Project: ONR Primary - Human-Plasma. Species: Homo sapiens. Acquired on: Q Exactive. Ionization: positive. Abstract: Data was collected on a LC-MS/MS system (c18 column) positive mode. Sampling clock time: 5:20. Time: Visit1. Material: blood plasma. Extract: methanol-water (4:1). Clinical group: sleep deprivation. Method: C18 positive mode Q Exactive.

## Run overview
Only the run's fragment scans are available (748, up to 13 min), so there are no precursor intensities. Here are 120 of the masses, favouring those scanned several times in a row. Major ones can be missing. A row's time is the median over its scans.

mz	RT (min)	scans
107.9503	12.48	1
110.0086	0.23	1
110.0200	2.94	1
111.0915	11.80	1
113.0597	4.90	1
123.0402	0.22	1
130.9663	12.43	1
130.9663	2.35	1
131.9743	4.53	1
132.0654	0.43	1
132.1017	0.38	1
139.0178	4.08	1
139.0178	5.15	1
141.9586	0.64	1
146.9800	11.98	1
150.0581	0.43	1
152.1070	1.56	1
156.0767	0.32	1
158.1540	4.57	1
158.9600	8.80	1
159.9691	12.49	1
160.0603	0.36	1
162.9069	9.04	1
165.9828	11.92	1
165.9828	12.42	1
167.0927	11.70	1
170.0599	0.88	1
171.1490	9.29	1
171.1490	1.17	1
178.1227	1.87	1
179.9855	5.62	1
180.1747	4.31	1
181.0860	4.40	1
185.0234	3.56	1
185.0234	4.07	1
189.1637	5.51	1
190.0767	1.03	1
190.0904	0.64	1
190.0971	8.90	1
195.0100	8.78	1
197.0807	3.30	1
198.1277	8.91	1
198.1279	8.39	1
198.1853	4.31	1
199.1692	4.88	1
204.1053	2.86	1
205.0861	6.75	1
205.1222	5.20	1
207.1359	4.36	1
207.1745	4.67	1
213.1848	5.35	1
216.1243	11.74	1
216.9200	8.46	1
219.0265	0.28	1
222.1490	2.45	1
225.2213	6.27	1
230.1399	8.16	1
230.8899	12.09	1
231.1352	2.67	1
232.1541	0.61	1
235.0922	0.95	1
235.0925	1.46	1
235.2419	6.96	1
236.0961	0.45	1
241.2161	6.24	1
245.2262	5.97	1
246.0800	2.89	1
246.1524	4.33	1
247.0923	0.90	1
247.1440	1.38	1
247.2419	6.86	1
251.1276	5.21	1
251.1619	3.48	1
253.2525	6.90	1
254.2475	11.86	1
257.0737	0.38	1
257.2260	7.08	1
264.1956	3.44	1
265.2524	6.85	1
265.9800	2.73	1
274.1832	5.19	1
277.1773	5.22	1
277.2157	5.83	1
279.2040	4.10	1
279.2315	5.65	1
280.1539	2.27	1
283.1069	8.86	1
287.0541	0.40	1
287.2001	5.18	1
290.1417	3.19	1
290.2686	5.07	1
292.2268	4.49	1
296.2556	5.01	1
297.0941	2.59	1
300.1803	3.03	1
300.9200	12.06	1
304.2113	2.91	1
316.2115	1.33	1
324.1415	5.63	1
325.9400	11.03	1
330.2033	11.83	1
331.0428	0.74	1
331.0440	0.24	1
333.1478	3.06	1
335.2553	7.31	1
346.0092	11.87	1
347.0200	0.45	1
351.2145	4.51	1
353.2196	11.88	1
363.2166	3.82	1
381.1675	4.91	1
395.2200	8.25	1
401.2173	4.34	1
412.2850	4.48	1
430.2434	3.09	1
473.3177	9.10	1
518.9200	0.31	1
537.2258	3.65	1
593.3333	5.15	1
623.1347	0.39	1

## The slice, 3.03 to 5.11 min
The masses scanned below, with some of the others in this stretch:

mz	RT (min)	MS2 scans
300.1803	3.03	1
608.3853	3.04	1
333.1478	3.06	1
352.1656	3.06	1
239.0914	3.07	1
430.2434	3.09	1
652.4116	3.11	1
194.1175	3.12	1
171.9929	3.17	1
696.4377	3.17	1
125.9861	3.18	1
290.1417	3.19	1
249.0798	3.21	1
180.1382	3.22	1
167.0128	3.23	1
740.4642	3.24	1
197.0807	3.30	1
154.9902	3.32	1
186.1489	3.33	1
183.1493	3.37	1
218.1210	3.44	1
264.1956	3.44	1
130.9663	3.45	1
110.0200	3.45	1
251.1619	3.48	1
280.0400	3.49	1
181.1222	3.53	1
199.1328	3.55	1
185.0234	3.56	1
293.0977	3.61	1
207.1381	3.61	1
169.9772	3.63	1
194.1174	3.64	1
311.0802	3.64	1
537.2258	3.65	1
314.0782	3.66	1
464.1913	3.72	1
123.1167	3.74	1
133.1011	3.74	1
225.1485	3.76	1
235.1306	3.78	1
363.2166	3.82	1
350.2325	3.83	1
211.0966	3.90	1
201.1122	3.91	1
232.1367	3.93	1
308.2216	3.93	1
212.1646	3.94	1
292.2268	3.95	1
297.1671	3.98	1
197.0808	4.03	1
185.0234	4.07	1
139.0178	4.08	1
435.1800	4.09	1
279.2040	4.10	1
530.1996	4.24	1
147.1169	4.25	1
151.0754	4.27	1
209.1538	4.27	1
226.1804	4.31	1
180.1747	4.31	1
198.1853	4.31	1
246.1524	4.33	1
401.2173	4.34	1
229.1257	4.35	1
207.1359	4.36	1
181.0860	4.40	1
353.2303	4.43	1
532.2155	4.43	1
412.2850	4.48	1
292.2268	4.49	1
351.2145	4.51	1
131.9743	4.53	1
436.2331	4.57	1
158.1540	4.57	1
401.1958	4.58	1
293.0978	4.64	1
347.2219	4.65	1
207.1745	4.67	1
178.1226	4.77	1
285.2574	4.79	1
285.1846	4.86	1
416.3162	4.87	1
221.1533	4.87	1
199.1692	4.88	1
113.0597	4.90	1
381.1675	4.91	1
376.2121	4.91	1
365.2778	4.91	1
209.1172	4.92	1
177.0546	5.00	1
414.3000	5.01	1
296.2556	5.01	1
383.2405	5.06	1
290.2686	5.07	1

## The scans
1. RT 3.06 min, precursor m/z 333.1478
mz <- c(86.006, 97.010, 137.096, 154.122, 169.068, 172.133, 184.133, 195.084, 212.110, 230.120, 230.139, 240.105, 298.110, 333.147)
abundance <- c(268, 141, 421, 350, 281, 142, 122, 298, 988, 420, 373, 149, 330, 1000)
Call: Precursor loses H2O + NH3 to 298.110. Peaks explained: 230.120 C11H20NO2S+, 212.110 C11H18NOS+, 137.096 C9H13O+. C14H25N2O5S+; most likely C14H24N2O5S as [M+H]+. No structure assigned. Likely class: Carboxylic acids and derivatives.
Chance of each structure for C14H24N2O5S [M+H]+: O=C(O)CCCCCCCC1NC(C(=O)NCC(=O)O)CS1 (in silico) 0.17; not listed 0.83

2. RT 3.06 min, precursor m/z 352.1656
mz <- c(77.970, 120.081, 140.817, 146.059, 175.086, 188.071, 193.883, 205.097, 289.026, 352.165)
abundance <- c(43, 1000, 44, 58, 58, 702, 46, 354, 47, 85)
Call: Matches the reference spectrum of H-phe-trp-oh. Formula C20H21N3O3, ion [M+H]+, structure NC(Cc1ccccc1)C(=O)NC(Cc1c[nH]c2ccccc12)C(=O)O.

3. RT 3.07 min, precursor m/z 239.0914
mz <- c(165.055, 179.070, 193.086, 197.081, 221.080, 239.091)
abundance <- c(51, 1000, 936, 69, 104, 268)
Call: C12H15O5+; most likely C12H14O5 as [M+H]+. No structure assigned.
Chance of each structure for C12H14O5 [M+H]+: 3-carboxy-4-methyl-5-propylene-2-furanpropanoic acid, CC=Cc1oc(CCC(=O)O)c(C(=O)O)c1C 0.22; 3,4-dimethyl-5-carboxyethyl-2-furanacrylic acid, Cc1c(C=CC(=O)O)oc(CCC(=O)O)c1C 0.05; not listed 0.73

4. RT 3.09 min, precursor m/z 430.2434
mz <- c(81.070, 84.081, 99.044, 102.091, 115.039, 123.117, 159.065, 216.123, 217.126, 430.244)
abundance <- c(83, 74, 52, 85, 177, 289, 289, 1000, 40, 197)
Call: Fragments: 216.123 C10H18NO4+, 159.065 C7H11O4+, 123.117 C9H15+. The ion is C21H36NO8+. Likely class: Carboxylic acids and derivatives.

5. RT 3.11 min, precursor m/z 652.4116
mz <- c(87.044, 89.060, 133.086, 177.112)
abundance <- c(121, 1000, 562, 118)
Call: Likely HO-PEG14-OH, OCCOCCOCCOCCOCCOCCOCCOCCOCCOCCOCCOCCOCCOCCO (C28H58O15, [M+NH4]+). Likely class: Organooxygen compounds.
Chance of each structure for C28H58O15 [M+NH4]+: HO-PEG14-OH, OCCOCCOCCOCCOCCOCCOCCOCCOCCOCCOCCOCCOCCOCCO 0.86; not listed 0.14

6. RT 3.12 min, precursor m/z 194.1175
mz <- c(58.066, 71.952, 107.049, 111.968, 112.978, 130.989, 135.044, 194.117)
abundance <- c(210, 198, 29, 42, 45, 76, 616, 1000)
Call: Precursor loses C3H9N to 135.044. C11H16NO2+; most likely C11H16NO2 as [M]+. No structure assigned.
Chance of each structure for C11H16NO2 [M]+: (4-carboxyphenyl)methyl-trimethylazanium, C[N+](C)(C)Cc1ccc(C(=O)O)cc1 0.48; (3-carboxyphenyl)methyl-trimethylazanium, C[N+](C)(C)Cc1cccc(C(=O)O)c1 0.03; not listed 0.49

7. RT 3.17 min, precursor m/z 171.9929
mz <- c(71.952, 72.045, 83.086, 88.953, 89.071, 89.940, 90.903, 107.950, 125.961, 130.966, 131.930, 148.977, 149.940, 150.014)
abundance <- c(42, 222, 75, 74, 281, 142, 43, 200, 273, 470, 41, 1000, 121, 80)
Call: Likely inorganic or metal-containing ion.

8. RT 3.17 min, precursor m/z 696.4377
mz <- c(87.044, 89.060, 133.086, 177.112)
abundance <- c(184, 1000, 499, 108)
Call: Likely HO-PEG15-OH, OCCOCCOCCOCCOCCOCCOCCOCCOCCOCCOCCOCCOCCOCCOCCO (C30H62O16, [M+NH4]+). Likely class: Organooxygen compounds.
Chance of each structure for C30H62O16 [M+NH4]+: HO-PEG15-OH, OCCOCCOCCOCCOCCOCCOCCOCCOCCOCCOCCOCCOCCOCCOCCO 0.89; not listed 0.11

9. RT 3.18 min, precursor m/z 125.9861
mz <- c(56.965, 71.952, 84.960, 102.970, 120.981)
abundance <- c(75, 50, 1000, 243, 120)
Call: Likely calcium adduct ion: CaC3H4NO2+.

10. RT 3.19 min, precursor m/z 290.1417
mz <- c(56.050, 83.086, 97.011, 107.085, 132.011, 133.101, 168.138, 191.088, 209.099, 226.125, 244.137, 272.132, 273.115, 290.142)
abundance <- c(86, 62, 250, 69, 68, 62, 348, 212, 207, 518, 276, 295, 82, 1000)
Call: C13H24NO4S+; most likely C13H23NO4S as [M+H]+. No structure assigned. Likely class: Carboxylic acids and derivatives.
Chance of each structure for C13H23NO4S [M+H]+: O=C(O)CCCCCCCCC1NC(C(=O)O)CS1 (in silico) 0.18; not listed 0.82

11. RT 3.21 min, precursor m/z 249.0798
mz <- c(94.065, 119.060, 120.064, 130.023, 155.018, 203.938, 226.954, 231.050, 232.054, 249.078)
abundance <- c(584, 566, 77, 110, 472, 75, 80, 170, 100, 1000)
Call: Precursor loses NH3 to 232.054. Fragments with one fitting formula: 119.060 C7H7N2+, 94.065 C6H8N+. Formula: undetermined. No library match.

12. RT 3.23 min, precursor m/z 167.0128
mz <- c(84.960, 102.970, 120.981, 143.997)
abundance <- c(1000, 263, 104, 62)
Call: Likely inorganic or metal-containing ion.

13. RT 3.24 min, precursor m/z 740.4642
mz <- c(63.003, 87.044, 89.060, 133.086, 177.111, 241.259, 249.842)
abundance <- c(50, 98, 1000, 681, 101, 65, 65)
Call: Likely HO-PEG16-OH, OCCOCCOCCOCCOCCOCCOCCOCCOCCOCCOCCOCCOCCOCCOCCOCCO (C32H66O17, [M+NH4]+).
Chance of each structure for C32H66O17 [M+NH4]+: HO-PEG16-OH, OCCOCCOCCOCCOCCOCCOCCOCCOCCOCCOCCOCCOCCOCCOCCOCCO 0.83; not listed 0.17

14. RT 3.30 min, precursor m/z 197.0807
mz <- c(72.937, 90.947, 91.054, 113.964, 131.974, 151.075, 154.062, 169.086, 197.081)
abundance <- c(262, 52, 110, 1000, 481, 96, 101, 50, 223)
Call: C10H13O4+; most likely C10H12O4 as [M+H]+. No structure assigned. Much of the strong signal is not assigned to this ion.

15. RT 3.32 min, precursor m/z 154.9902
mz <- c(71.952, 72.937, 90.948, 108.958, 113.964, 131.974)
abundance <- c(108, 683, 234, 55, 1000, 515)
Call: Likely inorganic or metal-containing ion.

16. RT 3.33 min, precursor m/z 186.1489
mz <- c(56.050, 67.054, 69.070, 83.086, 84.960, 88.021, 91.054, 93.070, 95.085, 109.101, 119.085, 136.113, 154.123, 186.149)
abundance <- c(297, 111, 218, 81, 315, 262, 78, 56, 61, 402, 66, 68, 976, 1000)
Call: C10H20NO2+; most likely C10H19NO2 as [M+H]+. No structure assigned.
Chance of each structure for C10H19NO2 [M+H]+: methyl 2-[1-(aminomethyl)cyclohexyl]acetate, COC(=O)CC1(CN)CCCCC1 0.50; not listed 0.50

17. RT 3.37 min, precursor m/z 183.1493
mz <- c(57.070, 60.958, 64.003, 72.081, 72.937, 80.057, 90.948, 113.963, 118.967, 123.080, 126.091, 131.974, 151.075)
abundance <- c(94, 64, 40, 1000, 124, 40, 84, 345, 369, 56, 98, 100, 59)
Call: Fragment formulas: 126.091 C7H12NO+, 123.080 C8H11O+, 72.081 C4H10N+, 57.070 C4H9+. The ion is C10H19N2O+.

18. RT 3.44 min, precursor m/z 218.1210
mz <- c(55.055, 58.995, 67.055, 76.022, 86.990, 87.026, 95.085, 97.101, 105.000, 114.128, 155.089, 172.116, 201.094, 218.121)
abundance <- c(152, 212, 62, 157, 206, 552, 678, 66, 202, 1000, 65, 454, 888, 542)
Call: C10H20NO2S+; most likely C10H19NO2S as [M+H]+. No structure assigned. Likely class: Carboxylic acids and derivatives.
Chance of each structure for C10H19NO2S [M+H]+: 2-hexyl-1,3-thiazolidine-4-carboxylic acid, CCCCCCC1NC(C(=O)O)CS1 0.38; not listed 0.62

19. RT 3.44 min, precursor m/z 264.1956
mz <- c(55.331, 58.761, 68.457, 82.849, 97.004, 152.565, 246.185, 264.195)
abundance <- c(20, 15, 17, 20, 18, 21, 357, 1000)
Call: Precursor loses H2O to 246.185. C16H26NO2+; most likely C16H25NO2 as [M+H]+. No structure assigned. A better scan would help confirm this.
Chance of each structure for C16H25NO2 [M+H]+: Fawcettimine, CC1CC2CC(=O)C3CCCN4CCCC23C4(O)C1 0.15; CC1CC2CC3OC24C(O)CCN2CCCC3C24C1 0.09; Flabelliformine (Clavatine), CC1CC2CC(=O)C3(O)CCCN4CCCC2C43C1 0.08; Lycodoline, CC1CC2CC(=O)C3CCCN4CCCC2(O)C34C1 0.07; not listed 0.61

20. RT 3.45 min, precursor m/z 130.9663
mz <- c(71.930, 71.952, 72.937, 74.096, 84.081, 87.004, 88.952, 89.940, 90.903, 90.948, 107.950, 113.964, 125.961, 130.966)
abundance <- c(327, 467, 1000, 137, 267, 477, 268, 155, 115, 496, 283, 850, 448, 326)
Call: Likely iron adduct ion: FeC2H5NO2+.

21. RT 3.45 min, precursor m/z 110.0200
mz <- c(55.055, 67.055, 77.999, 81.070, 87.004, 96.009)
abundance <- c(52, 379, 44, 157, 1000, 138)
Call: Likely inorganic or metal-containing ion. A better scan would help confirm this.

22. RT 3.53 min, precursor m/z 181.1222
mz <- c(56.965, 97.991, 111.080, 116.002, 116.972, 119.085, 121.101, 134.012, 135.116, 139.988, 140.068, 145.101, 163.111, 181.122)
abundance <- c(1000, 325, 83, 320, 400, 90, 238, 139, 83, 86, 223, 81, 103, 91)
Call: Precursor loses H2O to 163.111, C2H4O2 to 121.101. The ion is C11H17O2+. This ion alone may not settle the call. Much of the strong signal is not assigned to this ion.

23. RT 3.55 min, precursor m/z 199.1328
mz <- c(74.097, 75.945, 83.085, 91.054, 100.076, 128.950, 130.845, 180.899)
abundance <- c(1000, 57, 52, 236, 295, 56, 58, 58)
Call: Ion formula probably C11H19O3+. This spectrum alone may not be enough to confirm it. Much of the strong signal is not assigned to this ion.

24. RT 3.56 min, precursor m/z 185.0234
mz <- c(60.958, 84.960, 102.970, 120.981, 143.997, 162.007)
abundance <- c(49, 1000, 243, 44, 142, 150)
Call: Likely calcium adduct ion: CaC5H9N2O3+.

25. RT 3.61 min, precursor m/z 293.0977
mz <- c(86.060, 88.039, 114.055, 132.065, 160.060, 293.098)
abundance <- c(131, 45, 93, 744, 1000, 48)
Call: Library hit: EDTA; C10H16N2O8; [M+H]+; O=C(O)CN(CCN(CC(=O)O)CC(=O)O)CC(=O)O. No standard was run, so an isomer is possible.

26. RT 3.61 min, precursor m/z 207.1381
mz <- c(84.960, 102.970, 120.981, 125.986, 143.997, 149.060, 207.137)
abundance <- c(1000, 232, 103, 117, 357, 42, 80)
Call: Ion formula probably C13H19O2+. This ion alone may not settle the call. Much of the strong signal is not assigned to this ion.

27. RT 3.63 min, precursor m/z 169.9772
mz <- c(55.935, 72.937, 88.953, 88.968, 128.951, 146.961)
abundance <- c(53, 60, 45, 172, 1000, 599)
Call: Likely inorganic or metal-containing ion.

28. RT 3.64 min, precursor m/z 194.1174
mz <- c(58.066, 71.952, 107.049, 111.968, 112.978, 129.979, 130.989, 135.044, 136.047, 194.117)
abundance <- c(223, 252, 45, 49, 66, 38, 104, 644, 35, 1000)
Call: Precursor loses C3H9N to 135.044. C11H16NO2+; most likely C11H16NO2 as [M]+. No structure assigned.
Chance of each structure for C11H16NO2 [M]+: (4-carboxyphenyl)methyl-trimethylazanium, C[N+](C)(C)Cc1ccc(C(=O)O)cc1 0.48; (3-carboxyphenyl)methyl-trimethylazanium, C[N+](C)(C)Cc1cccc(C(=O)O)c1 0.03; not listed 0.49

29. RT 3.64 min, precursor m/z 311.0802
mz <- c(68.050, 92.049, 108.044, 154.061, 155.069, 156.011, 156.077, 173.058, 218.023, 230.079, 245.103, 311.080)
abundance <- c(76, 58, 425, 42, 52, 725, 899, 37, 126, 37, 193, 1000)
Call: Fragments: 156.077 C6H10N3O2+, 156.011 C6H6NO2S+, 108.044 C6H6NO+. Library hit: Sulfadimethoxine; C12H14N4O4S; [M+H]+; COc1cc(NS(=O)(=O)c2ccc(N)cc2)nc(OC)n1. The isomer Sulfadoxine (COc1ncnc(NS(=O)(=O)c2ccc(N)cc2)c1OC) fits about as well. Compound class: Benzene and substituted derivatives.

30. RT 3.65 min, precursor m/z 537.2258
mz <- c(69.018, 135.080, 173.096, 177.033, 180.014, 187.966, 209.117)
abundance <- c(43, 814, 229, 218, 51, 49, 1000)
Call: Peaks explained: 209.117 C12H17O3+, 135.080 C9H11O+. Ion formula probably C26H37N2O8S+.

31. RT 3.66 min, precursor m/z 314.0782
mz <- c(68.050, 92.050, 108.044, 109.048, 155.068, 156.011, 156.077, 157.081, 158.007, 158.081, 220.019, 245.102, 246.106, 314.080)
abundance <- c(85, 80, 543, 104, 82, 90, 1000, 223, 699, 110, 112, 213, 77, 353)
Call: Fragments with one fitting formula: 156.077 C6H10N3O2+, 108.044 C6H6NO+, 92.050 C6H6N+, 68.050 C4H6N+. Formula: undetermined. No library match.

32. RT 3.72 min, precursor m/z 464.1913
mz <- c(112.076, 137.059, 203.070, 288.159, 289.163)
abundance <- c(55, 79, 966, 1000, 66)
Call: Fragment formulas: 288.159 C17H22NO3+, 203.070 C12H11O3+. C23H30NO9+; most likely C23H29NO9 as [M+H]+. No structure assigned. Likely class: Organooxygen compounds.
Chance of each structure for C23H29NO9 [M+H]+: COc1cc(C=CC=CC(=O)N2CCCCC2)ccc1OC1OC(C(=O)O)C(O)C(O)C1O (in silico) 0.21; COc1ccc(C=CC=CC(=O)N2CCCCC2)cc1OC1OC(C(=O)O)C(O)C(O)C1O (in silico) 0.03; not listed 0.76

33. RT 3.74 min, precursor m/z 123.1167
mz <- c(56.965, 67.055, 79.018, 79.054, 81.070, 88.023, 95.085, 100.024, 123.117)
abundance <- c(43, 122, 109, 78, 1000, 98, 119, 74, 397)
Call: The ion is C9H15+.

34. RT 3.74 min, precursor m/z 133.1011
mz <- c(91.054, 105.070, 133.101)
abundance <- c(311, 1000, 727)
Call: The ion is C10H13+.

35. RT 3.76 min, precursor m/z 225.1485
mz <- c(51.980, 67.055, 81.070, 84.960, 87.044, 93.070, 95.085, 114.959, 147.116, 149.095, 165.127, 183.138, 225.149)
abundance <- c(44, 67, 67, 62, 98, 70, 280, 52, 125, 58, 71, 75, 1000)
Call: Peaks explained: 183.138 C11H19O2+, 147.116 C11H15+, 95.085 C7H11+, 87.044 C4H7O2+. The ion is C13H21O3+.
Chance of each structure for C13H20O3 [M+H]+: CC(=O)OC=CC12OC1(C)CCCC2(C)C 0.11; CCCC1CC(C=COC(C)=O)C=CC1O 0.04; (3-hydroxy-1-adamantyl)methyl acetate, CC(=O)OCC12CC3CC(CC(O)(C3)C1)C2 0.03; CC(=O)C=CC12CC(O)CC(C)(C)C1(C)O2 0.03; not listed 0.79

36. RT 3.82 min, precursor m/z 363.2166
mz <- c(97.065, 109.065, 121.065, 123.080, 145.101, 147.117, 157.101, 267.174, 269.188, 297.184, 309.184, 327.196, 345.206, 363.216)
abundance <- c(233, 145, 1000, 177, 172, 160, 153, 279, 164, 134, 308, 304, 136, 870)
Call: Assigned ions: 309.184 C21H25O2+, 121.065 C8H9O+. Neutral formula C21H30O5 ([M+H]+); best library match Hydrocortisone, SMILES CC12CCC(=O)C=C1CCC1C2C(O)CC2(C)C1CCC2(O)C(=O)CO.

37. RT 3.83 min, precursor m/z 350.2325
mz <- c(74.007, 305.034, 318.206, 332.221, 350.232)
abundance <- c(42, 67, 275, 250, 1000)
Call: The ion is C20H32NO4+.

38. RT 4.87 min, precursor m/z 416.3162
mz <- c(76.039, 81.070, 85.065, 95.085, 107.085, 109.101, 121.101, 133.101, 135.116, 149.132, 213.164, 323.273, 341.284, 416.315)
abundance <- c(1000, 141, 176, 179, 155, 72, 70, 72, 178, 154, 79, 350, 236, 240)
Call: The ion is C26H42NO3+. Likely class: Steroids and steroid derivatives.

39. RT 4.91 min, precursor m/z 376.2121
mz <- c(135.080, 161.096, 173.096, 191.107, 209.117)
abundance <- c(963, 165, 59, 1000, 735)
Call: Level 2: Bisphenol A (2,3-dihydroxypropyl) glycidyl ether | C21H26O5 | [M+NH4]+ | OCC(O)COc1ccc(C(C)(C)c2ccc(OCC3CO3)cc2)cc1

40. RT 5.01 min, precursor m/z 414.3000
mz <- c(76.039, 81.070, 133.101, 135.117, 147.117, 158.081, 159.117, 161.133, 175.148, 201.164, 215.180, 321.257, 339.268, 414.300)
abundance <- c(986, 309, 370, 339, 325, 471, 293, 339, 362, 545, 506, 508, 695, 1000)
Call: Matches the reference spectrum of Glycoursodeoxycholic acid. Formula C26H43NO5, ion [M+H-2H2O]+, structure CC(CCC(=O)NCC(=O)O)C1CCC2C3C(O)CC4CC(O)CCC4(C)C3CCC12C. (Lipids and lipid-like molecules > Steroids and steroid derivatives)

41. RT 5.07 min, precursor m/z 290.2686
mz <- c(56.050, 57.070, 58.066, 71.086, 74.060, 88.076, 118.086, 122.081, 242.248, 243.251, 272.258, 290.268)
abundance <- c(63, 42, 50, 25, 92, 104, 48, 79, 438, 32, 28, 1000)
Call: Assigned ions: 242.248 C15H32NO+, 122.081 C4H12NO3+, 88.076 C4H10NO+, 74.060 C3H8NO+, 58.066 C3H8N+, 56.050 C3H6N+. The ion is C16H36NO3+. Likely class: Organonitrogen compounds.

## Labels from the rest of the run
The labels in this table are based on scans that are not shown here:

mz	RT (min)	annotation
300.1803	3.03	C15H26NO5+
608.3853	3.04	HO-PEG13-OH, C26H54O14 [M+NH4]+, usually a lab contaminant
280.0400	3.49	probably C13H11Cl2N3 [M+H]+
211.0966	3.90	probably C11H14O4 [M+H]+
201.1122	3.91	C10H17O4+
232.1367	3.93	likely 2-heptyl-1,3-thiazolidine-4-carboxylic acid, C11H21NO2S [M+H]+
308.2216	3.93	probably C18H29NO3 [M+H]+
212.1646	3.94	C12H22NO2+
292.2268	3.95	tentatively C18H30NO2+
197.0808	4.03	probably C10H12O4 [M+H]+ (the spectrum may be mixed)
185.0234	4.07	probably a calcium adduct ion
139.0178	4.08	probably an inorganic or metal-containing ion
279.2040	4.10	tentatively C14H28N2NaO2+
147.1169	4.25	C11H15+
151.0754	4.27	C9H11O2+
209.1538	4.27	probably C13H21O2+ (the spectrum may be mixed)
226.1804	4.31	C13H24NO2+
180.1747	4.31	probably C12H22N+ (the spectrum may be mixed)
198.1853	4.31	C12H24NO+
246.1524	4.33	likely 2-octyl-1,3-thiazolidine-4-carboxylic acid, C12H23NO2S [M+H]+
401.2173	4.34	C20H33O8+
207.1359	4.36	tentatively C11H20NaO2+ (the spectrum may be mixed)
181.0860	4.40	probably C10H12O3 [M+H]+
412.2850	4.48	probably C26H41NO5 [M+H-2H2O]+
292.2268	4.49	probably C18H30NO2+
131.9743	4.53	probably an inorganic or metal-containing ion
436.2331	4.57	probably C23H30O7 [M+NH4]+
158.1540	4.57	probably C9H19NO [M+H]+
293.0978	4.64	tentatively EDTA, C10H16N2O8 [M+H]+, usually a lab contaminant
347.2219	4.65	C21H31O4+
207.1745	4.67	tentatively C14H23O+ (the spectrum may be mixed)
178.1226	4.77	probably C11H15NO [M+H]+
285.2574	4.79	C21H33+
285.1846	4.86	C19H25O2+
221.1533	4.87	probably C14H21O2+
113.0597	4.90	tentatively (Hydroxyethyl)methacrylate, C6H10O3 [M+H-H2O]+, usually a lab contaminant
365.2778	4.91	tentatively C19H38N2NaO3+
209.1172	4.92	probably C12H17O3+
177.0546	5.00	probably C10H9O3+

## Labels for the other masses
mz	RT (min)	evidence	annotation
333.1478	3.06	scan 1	probably C14H24N2O5S [M+H]+
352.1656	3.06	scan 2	putatively H-phe-trp-oh, C20H21N3O3 [M+H]+
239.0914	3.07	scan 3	probably C12H14O5 [M+H]+
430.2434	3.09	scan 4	C21H36NO8+
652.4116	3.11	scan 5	likely HO-PEG14-OH, C28H58O15 [M+NH4]+, usually a lab contaminant
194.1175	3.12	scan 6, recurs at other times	probably C11H16NO2 [M]+ (perhaps background, or a peak's tail)
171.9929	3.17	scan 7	probably an inorganic or metal-containing ion
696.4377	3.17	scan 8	likely HO-PEG15-OH, C30H62O16 [M+NH4]+, usually a lab contaminant
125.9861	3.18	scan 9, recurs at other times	probably a calcium adduct ion (perhaps background, or a peak's tail)
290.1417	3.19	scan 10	probably C13H23NO4S [M+H]+
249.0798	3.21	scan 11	unknown
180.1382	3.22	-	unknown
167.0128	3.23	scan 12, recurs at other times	probably an inorganic or metal-containing ion (perhaps background, or a peak's tail)
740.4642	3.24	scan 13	likely HO-PEG16-OH, C32H66O17 [M+NH4]+, usually a lab contaminant
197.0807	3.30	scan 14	probably C10H12O4 [M+H]+ (the spectrum may be mixed)
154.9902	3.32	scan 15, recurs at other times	probably an inorganic or metal-containing ion (perhaps background, or a peak's tail)
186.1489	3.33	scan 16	probably C10H19NO2 [M+H]+
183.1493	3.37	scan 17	C10H19N2O+
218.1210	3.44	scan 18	probably C10H19NO2S [M+H]+
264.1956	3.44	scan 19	probably C16H25NO2 [M+H]+
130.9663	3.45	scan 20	probably an iron adduct ion
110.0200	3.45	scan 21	probably an inorganic or metal-containing ion
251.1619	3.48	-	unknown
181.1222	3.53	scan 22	probably C11H17O2+ (the spectrum may be mixed)
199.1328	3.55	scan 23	tentatively C11H19O3+ (the spectrum may be mixed)
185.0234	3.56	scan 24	probably a calcium adduct ion
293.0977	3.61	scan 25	putatively EDTA, C10H16N2O8 [M+H]+, usually a lab contaminant
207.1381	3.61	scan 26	tentatively C13H19O2+ (the spectrum may be mixed)
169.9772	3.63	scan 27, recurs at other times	probably an inorganic or metal-containing ion (perhaps background, or a peak's tail)
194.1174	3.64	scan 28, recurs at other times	probably C11H16NO2 [M]+ (perhaps background, or a peak's tail)
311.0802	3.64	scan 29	putatively Sulfadimethoxine or an isomer, C12H14N4O4S [M+H]+, often an added standard
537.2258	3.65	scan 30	tentatively C26H37N2O8S+
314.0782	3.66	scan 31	unknown
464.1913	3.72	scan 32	probably C23H29NO9 [M+H]+
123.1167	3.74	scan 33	C9H15+
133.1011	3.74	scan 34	C10H13+
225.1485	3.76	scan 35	C13H21O3+
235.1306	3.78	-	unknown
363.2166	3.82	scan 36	putatively Hydrocortisone, C21H30O5 [M+H]+
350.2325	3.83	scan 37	C20H32NO4+
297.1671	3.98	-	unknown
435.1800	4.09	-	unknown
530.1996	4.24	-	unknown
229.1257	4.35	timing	probably [M+H-NH3]+ of the molecule that gives 246.1524 (likely 2-octyl-1,3-thiazolidine-4-carboxylic acid)
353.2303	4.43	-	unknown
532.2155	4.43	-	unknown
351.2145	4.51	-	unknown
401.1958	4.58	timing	probably [M+H-H2O]+ of the molecule that gives 436.2331 (C23H30O7)
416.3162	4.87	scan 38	C26H42NO3+
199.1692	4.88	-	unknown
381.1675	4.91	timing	probably [M+Na]+ of the molecule that gives 376.2121 (C21H26O5), usually a lab contaminant
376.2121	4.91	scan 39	putatively Bisphenol A (2,3-dihydroxypropyl) glycidyl ether, C21H26O5 [M+NH4]+, usually a lab contaminant
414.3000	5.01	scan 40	putatively Glycoursodeoxycholic acid, C26H43NO5 [M+H-2H2O]+
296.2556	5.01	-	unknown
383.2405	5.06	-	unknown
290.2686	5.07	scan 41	C16H36NO3+

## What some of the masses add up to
- At 4.33 min, 2 masses probably come from one molecule, likely 2-octyl-1,3-thiazolidine-4-carboxylic acid (C12H23NO2S): 246.1524 [M+H]+ and 229.1257 [M+H-NH3]+.
- At 4.57 min, 2 masses probably come from one molecule, C23H30O7: 436.2331 [M+NH4]+ and 401.1958 [M+H-H2O]+.
- At 4.91 min, 2 masses probably come from one molecule, putatively Bisphenol A (2,3-dihydroxypropyl) glycidyl ether (C21H26O5), usually a lab contaminant: 376.2121 [M+NH4]+ and 381.1675 [M+Na]+.